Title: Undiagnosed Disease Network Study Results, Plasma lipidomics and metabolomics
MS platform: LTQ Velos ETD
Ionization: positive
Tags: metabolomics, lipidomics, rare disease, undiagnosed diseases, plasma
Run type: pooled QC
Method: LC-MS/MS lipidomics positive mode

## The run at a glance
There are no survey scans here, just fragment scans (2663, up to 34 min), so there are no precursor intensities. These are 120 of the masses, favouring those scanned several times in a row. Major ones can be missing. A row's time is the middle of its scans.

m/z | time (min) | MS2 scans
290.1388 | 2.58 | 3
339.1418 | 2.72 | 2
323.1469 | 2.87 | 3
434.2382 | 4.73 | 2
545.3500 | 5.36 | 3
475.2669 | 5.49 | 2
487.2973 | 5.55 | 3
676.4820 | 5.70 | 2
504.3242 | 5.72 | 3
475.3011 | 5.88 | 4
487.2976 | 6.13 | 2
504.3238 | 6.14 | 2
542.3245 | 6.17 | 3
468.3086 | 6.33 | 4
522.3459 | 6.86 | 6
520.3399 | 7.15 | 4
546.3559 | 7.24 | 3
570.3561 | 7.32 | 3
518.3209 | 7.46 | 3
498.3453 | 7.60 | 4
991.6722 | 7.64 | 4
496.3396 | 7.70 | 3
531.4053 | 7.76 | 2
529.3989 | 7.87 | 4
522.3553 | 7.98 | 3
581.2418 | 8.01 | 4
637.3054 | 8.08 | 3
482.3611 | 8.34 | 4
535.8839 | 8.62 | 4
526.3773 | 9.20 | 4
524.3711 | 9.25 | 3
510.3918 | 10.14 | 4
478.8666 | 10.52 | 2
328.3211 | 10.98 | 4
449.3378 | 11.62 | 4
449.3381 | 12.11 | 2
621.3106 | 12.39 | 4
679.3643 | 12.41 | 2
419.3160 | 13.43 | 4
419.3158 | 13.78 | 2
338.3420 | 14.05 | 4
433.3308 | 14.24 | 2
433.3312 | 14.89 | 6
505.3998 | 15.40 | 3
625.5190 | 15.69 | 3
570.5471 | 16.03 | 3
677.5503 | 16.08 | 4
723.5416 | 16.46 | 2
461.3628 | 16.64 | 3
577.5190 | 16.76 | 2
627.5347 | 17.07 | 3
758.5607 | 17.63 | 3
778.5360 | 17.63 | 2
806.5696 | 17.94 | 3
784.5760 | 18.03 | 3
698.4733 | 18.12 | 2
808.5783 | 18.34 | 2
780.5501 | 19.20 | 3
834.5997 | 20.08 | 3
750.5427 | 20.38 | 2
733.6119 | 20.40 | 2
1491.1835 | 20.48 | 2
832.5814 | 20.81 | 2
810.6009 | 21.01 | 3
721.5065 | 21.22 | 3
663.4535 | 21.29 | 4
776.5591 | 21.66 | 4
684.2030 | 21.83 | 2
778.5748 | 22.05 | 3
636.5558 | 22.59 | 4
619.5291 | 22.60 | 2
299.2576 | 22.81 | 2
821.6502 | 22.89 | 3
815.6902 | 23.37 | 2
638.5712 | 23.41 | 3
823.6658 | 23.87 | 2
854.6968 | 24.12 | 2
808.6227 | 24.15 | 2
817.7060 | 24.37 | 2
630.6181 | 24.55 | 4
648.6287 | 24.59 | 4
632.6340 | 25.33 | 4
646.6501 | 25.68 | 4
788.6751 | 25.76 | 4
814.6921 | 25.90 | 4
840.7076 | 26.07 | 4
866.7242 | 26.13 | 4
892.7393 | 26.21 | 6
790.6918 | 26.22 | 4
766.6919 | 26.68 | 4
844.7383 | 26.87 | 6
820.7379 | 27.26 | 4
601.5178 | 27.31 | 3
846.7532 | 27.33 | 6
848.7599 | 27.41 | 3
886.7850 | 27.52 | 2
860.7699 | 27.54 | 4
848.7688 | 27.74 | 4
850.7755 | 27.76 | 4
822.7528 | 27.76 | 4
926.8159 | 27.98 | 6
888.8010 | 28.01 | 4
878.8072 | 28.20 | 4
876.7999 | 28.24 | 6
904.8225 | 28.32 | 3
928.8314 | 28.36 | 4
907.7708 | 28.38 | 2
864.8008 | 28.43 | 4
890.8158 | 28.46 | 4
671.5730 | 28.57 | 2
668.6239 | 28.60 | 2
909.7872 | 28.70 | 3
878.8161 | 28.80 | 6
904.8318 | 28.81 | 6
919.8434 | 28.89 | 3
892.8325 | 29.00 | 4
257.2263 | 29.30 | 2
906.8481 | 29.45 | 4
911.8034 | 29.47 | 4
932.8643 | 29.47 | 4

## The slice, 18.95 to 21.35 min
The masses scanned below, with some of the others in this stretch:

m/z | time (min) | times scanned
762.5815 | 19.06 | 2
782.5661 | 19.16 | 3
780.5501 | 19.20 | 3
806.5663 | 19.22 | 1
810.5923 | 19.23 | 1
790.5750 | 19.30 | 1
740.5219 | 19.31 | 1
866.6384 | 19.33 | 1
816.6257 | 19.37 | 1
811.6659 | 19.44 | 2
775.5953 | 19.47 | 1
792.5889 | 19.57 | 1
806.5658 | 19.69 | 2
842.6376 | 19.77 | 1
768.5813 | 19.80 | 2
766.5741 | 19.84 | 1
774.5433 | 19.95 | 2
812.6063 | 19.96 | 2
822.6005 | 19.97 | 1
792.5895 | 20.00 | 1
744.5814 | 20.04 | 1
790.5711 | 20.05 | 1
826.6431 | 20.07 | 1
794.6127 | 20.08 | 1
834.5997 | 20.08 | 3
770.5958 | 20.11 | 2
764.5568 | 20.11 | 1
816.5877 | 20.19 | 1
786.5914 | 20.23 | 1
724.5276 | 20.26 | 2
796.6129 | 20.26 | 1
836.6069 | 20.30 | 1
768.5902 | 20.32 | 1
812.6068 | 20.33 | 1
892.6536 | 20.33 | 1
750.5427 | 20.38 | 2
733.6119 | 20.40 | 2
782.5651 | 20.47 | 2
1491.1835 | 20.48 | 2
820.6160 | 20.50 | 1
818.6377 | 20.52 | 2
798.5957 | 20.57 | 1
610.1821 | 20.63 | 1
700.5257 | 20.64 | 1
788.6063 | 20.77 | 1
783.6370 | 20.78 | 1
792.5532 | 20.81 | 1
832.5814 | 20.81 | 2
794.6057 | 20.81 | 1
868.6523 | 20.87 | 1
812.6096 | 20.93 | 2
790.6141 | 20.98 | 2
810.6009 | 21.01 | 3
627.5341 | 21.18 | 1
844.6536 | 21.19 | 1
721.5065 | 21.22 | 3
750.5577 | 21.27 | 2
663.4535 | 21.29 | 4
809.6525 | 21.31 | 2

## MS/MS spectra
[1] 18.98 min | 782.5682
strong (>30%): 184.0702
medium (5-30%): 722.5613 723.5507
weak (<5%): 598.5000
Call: Best ion formula, uncertain: C44H81NO8P+.

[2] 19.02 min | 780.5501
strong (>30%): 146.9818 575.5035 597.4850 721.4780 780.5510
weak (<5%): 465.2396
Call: Ion C42H80NNaO8P+, likely [M+Na]+ of C42H80NO8P; structure open. Confidence 0.83. Class: Glycerophospholipids.
Fragment ions:
m/z 146.9818 C2H5NaO4P+
m/z 721.4780 C39H71NaO8P+ loss of C3H9N
m/z 780.5510 C42H80NNaO8P+ (precursor)

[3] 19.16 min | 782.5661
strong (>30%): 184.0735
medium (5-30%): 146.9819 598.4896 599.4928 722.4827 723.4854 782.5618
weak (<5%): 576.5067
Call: Best ion formula, uncertain: C42H82NNaO8P+. Confidence 0.64. Class: Glycerophospholipids.
Fragment ions:
m/z 146.9819 C2H5NaO4P+
m/z 782.5618 C42H82NNaO8P+ (precursor)

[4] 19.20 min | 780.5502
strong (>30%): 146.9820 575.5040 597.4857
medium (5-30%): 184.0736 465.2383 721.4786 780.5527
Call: Ion C42H80NNaO8P+, likely [M+Na]+ of C42H80NO8P; structure open. Confidence 0.83. Class: Glycerophospholipids.
Fragment ions:
m/z 146.9820 C2H5NaO4P+
m/z 465.2383 C23H39NaO6P+
m/z 575.5040 C37H67O4+
m/z 721.4786 C39H71NaO8P+ loss of C3H9N
m/z 780.5527 C42H80NNaO8P+ (precursor)

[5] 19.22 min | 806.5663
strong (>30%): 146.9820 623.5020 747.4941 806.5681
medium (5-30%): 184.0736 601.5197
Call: Best ion formula, uncertain: C44H82NNaO8P+. Confidence 0.74. Class: Glycerophospholipids.
Fragment ions:
m/z 146.9820 C2H5NaO4P+
m/z 601.5197 C39H69O4+
m/z 747.4941 C41H73NaO8P+ loss of C3H9N
m/z 806.5681 C44H82NNaO8P+ (precursor)

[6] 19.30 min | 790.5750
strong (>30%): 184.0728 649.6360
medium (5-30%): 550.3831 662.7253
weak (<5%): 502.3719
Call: Lipid: PC O-38:7 (C46H80NO7P, [M+H]+). Sum composition; the individual chains are not resolved.
Fragment ions:
m/z 184.0728 C5H15NO4P+

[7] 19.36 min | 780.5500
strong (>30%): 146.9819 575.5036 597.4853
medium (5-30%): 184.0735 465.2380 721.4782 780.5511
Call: Ion C42H80NNaO8P+, likely [M+Na]+ of C42H80NO8P; structure open. Confidence 0.83. Class: Glycerophospholipids.
Fragment ions:
m/z 146.9819 C2H5NaO4P+
m/z 465.2380 C23H39NaO6P+
m/z 721.4782 C39H71NaO8P+ loss of C3H9N
m/z 780.5511 C42H80NNaO8P+ (precursor)

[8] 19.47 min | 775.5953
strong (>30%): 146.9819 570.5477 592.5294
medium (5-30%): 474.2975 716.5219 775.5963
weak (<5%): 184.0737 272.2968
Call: Best ion formula, uncertain: C42H84N2O8P+. A better scan would help confirm this. Confidence 0.75.
Fragment ions:
m/z 474.2975 C24H45NO6P+
m/z 570.5477 C35H72NO4+
m/z 592.5294 C37H70NO4+
m/z 716.5219 C39H75NO8P+ loss of C3H9N
m/z 775.5963 C42H84N2O8P+ (precursor)

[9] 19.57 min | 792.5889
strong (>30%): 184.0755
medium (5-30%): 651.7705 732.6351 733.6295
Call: Probably PC O-38:6, C46H82NO7P, as [M+H]+. A better scan would help confirm this. Confidence 0.79.
Fragment ions:
m/z 184.0755 C12H10NO+

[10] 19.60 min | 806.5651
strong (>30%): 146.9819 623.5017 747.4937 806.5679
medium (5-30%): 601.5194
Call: Probably PC 36:3, C44H82NO8P, as [M+Na]+. Confidence 0.83.
Fragment ions:
m/z 146.9819 C2H5NaO4P+
m/z 747.4937 C41H73NaO8P+ loss of C3H9N
m/z 806.5679 C44H82NNaO8P+ (precursor)

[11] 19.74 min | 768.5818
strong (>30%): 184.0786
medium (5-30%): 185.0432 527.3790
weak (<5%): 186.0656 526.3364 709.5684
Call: Best ion formula, uncertain: C44H81NO7P+. What was isolated is the M+2 isotope of that ion.

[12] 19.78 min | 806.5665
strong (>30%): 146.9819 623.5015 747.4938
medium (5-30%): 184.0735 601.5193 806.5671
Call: Best ion formula, uncertain: C44H82NNaO8P+. Confidence 0.73. Class: Glycerophospholipids. A better scan would help confirm this.
Fragment ions:
m/z 146.9819 C2H5NaO4P+
m/z 747.4938 C41H73NaO8P+ loss of C3H9N
m/z 806.5671 C44H82NNaO8P+ (precursor)

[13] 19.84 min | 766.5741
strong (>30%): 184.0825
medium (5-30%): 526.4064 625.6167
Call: Best ion formula, uncertain: C44H81NO7P+. A better scan would help confirm this.

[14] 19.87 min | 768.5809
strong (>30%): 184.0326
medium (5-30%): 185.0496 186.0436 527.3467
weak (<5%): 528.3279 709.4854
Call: Best ion formula, uncertain: C44H81NO7P+. What was isolated is the M+2 isotope of that ion.

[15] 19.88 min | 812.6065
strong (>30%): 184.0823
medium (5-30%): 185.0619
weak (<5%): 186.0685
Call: Best ion formula, uncertain: C46H85NO8P+. What was isolated is the M+2 isotope of that ion.

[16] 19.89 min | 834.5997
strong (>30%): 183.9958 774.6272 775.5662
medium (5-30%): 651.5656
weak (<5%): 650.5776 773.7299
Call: Best ion formula, uncertain: C48H85NO8P+. Confidence 0.65.
Fragment ions:
m/z 775.5662 C46H80O7P+ loss of C2H5NO

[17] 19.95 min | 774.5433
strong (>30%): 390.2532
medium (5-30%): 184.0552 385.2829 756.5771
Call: Composition C45H77NO7P+; not identified further. Confidence 0.97. Class: Glycerophospholipids. A better scan would help confirm this.

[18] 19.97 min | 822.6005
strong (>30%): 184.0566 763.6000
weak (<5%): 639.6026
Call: Best ion formula, uncertain: C47H85NO8P+.

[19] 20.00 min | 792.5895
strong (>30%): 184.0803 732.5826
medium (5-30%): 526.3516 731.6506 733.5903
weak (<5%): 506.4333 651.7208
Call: Best ion formula, uncertain: C46H83NO7P+.

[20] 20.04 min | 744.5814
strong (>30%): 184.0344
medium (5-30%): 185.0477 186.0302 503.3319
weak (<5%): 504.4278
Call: Best ion formula, uncertain: C42H81NO7P+. What was isolated is the M+2 isotope of that ion.

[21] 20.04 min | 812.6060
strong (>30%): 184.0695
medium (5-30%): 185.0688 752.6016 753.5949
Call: Best ion formula, uncertain: C46H85NO8P+. What was isolated is the M+2 isotope of that ion.

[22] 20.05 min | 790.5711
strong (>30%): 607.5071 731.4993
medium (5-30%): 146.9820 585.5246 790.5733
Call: Ion C44H82NNaO7P+, likely [M+Na]+ of C44H82NO7P; structure open. Confidence 0.77. Class: Glycerophospholipids.
Fragment ions:
m/z 146.9820 C2H5NaO4P+
m/z 585.5246 C39H69O3+
m/z 731.4993 C41H73NaO7P+ loss of C3H9N
m/z 790.5733 C44H82NNaO7P+ (precursor)

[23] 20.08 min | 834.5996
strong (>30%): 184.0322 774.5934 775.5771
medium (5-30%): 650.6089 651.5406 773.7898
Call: Best ion formula, uncertain: C48H85NO8P+. A better scan would help confirm this.

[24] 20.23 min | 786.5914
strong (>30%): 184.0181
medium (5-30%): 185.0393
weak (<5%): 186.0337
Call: Best ion formula, uncertain: C44H83NO8P+. What was isolated is the M+2 isotope of that ion.

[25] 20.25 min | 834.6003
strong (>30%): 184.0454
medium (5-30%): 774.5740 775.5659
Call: Best ion formula, uncertain: C48H85NO8P+. A better scan would help confirm this.

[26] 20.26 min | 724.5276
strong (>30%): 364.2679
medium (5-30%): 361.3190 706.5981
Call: Composition C41H75NO7P+; not identified further. A better scan would help confirm this.

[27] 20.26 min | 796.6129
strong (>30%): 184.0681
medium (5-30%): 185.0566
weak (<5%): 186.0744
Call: Best ion formula, uncertain: C46H85NO7P+. What was isolated is the M+2 isotope of that ion.

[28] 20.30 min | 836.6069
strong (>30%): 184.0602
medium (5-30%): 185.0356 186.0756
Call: A weak lead: PC 40:6, C48H84NO8P, [M+H]+. What was isolated is the M+2 isotope of that ion. Confidence 0.61.

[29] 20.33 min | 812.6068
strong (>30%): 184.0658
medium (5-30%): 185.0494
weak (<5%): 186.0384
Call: Best ion formula, uncertain: C46H85NO8P+. What was isolated is the M+2 isotope of that ion. Confidence 0.63.

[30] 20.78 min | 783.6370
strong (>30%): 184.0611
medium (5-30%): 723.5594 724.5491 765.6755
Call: Best ion formula, uncertain: C45H88N2O6P+. A better scan would help confirm this.

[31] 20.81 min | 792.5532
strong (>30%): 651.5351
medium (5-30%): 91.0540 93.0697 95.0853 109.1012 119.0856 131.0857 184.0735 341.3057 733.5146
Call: Composition C45H79NO8P+; not identified further. Confidence 1.00. Class: Glycerophospholipids.
Fragment ions:
m/z 91.0540 C7H7+
m/z 93.0697 C7H9+
m/z 95.0853 C7H11+
m/z 109.1012 C8H13+
m/z 119.0856 C9H11+
m/z 131.0857 C10H11+
m/z 184.0735 C5H15NO4P+
m/z 341.3057 C21H41O3+
m/z 651.5351 C43H71O4+
m/z 733.5146 C43H74O7P+ loss of C2H5NO

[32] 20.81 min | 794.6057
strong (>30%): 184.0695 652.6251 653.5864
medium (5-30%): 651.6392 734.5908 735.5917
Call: Best ion formula, uncertain: C46H85NO7P+. Confidence 0.81. Class: Glycerophospholipids.
Fragment ions:
m/z 652.6251 C41H82NO4+
m/z 653.5864 C44H77O3+

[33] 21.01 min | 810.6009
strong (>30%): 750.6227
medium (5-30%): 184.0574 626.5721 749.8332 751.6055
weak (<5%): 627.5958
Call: Composition C46H85NO8P+; not identified further. A better scan would help confirm this.

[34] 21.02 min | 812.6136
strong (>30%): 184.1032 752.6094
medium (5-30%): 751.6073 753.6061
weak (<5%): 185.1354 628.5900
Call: Best ion formula, uncertain: C46H87NO8P+. A better scan would help confirm this. Some main peaks are unassigned, so the spectrum may be mixed.

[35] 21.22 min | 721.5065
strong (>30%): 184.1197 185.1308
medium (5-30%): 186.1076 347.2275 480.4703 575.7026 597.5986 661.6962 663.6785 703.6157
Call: Best ion formula, uncertain: C38H73O12+. A better scan would help confirm this.

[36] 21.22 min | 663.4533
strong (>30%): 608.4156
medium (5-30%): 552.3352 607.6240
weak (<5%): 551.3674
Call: [M+H]+ of C42H63O4P, probably Tris(2,4-di-tert-butylphenyl)phosphate, CC(C)(C)c1ccc(OP(=O)(Oc2ccc(C(C)(C)C)cc2C(C)(C)C)Oc2ccc(C(C)(C)C)cc2C(C)(C)C)c(C(C)(C)C)c1. Confidence 0.78. Class: Organic phosphoric acids and derivatives. A better scan would help confirm this.
Fragment ions:
m/z 552.3352 C34H49O4P+•
Ranked candidates for C42H63O4P [M+H]+:
Tris(2,4-di-tert-butylphenyl)phosphate, CC(C)(C)c1ccc(OP(=O)(Oc2ccc(C(C)(C)C)cc2C(C)(C)C)Oc2ccc(C(C)(C)C)cc2C(C)(C)C)c(C(C)(C)C)c1 78%
other 22%

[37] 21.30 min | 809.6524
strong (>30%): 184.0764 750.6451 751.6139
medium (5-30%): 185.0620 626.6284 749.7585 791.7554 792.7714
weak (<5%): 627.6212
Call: Probably SM 42:4;O2, C47H89N2O6P, as [M+H]+. Confidence 0.72.
Fragment ions:
m/z 184.0764 C12H10NO+
m/z 751.6139 C44H84N2O5P+ loss of C3H6O

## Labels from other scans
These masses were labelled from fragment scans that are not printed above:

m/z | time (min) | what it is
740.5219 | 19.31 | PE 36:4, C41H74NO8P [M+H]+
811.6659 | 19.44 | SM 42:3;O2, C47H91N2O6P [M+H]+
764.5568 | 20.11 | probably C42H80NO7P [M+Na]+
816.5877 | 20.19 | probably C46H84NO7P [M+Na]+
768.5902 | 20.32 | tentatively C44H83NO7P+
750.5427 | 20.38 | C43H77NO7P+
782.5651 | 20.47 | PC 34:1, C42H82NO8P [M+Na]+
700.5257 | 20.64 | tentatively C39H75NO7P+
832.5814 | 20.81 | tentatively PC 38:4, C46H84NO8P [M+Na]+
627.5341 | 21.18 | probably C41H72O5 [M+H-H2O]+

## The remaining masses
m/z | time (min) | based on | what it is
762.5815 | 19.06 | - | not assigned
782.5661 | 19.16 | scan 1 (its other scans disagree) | tentatively C44H81NO8P+
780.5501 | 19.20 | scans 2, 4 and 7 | probably C42H80NO8P [M+Na]+
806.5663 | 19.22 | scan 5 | tentatively C44H82NNaO8P+
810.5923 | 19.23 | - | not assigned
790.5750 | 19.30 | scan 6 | PC O-38:7, C46H80NO7P [M+H]+
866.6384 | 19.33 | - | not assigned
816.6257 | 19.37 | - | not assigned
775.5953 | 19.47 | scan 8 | tentatively C42H84N2O8P+
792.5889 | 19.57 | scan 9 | likely PC O-38:6, C46H82NO7P [M+H]+
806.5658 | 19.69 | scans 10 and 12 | likely PC 36:3, C44H82NO8P [M+Na]+
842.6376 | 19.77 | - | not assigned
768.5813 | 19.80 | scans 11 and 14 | perhaps an isotope peak of C44H81NO7P+
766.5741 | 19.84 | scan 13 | tentatively C44H81NO7P+
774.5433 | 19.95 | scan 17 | probably C45H77NO7P+
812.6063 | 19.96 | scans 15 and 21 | perhaps an isotope peak of C46H85NO8P+
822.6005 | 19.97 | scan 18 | tentatively C47H85NO8P+
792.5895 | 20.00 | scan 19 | tentatively C46H83NO7P+
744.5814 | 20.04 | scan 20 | perhaps an isotope peak of C42H81NO7P+
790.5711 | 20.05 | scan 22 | probably C44H82NO7P [M+Na]+
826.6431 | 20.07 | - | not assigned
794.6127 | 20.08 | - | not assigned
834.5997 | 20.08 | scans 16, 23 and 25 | tentatively C48H85NO8P+
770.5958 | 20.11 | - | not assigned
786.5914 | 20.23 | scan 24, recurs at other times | perhaps an isotope peak of C44H83NO8P+ (perhaps background, or a peak's tail)
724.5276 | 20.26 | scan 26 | probably C41H75NO7P+
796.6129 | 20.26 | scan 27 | perhaps an isotope peak of C46H85NO7P+
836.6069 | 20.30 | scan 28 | perhaps an isotope peak of C48H85NO8P+
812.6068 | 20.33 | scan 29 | perhaps an isotope peak of C46H85NO8P+
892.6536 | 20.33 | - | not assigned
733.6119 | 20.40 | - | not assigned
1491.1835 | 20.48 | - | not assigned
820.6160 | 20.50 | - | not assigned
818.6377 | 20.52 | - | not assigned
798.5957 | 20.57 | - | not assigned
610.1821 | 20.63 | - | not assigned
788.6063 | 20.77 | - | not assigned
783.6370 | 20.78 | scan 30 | tentatively C45H88N2O6P+
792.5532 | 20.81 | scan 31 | C45H79NO8P+
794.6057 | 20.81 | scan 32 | tentatively C46H85NO7P+
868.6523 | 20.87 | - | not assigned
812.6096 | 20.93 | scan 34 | tentatively C46H87NO8P+ (the spectrum may be mixed)
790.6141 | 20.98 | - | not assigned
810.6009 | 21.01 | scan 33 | probably C46H85NO8P+
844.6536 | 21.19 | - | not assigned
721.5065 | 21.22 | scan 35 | tentatively C38H73O12+
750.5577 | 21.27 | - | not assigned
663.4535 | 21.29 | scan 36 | likely Tris(2,4-di-tert-butylphenyl)phosphate, C42H63O4P [M+H]+, usually a lab contaminant
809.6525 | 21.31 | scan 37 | likely SM 42:4;O2, C47H89N2O6P [M+H]+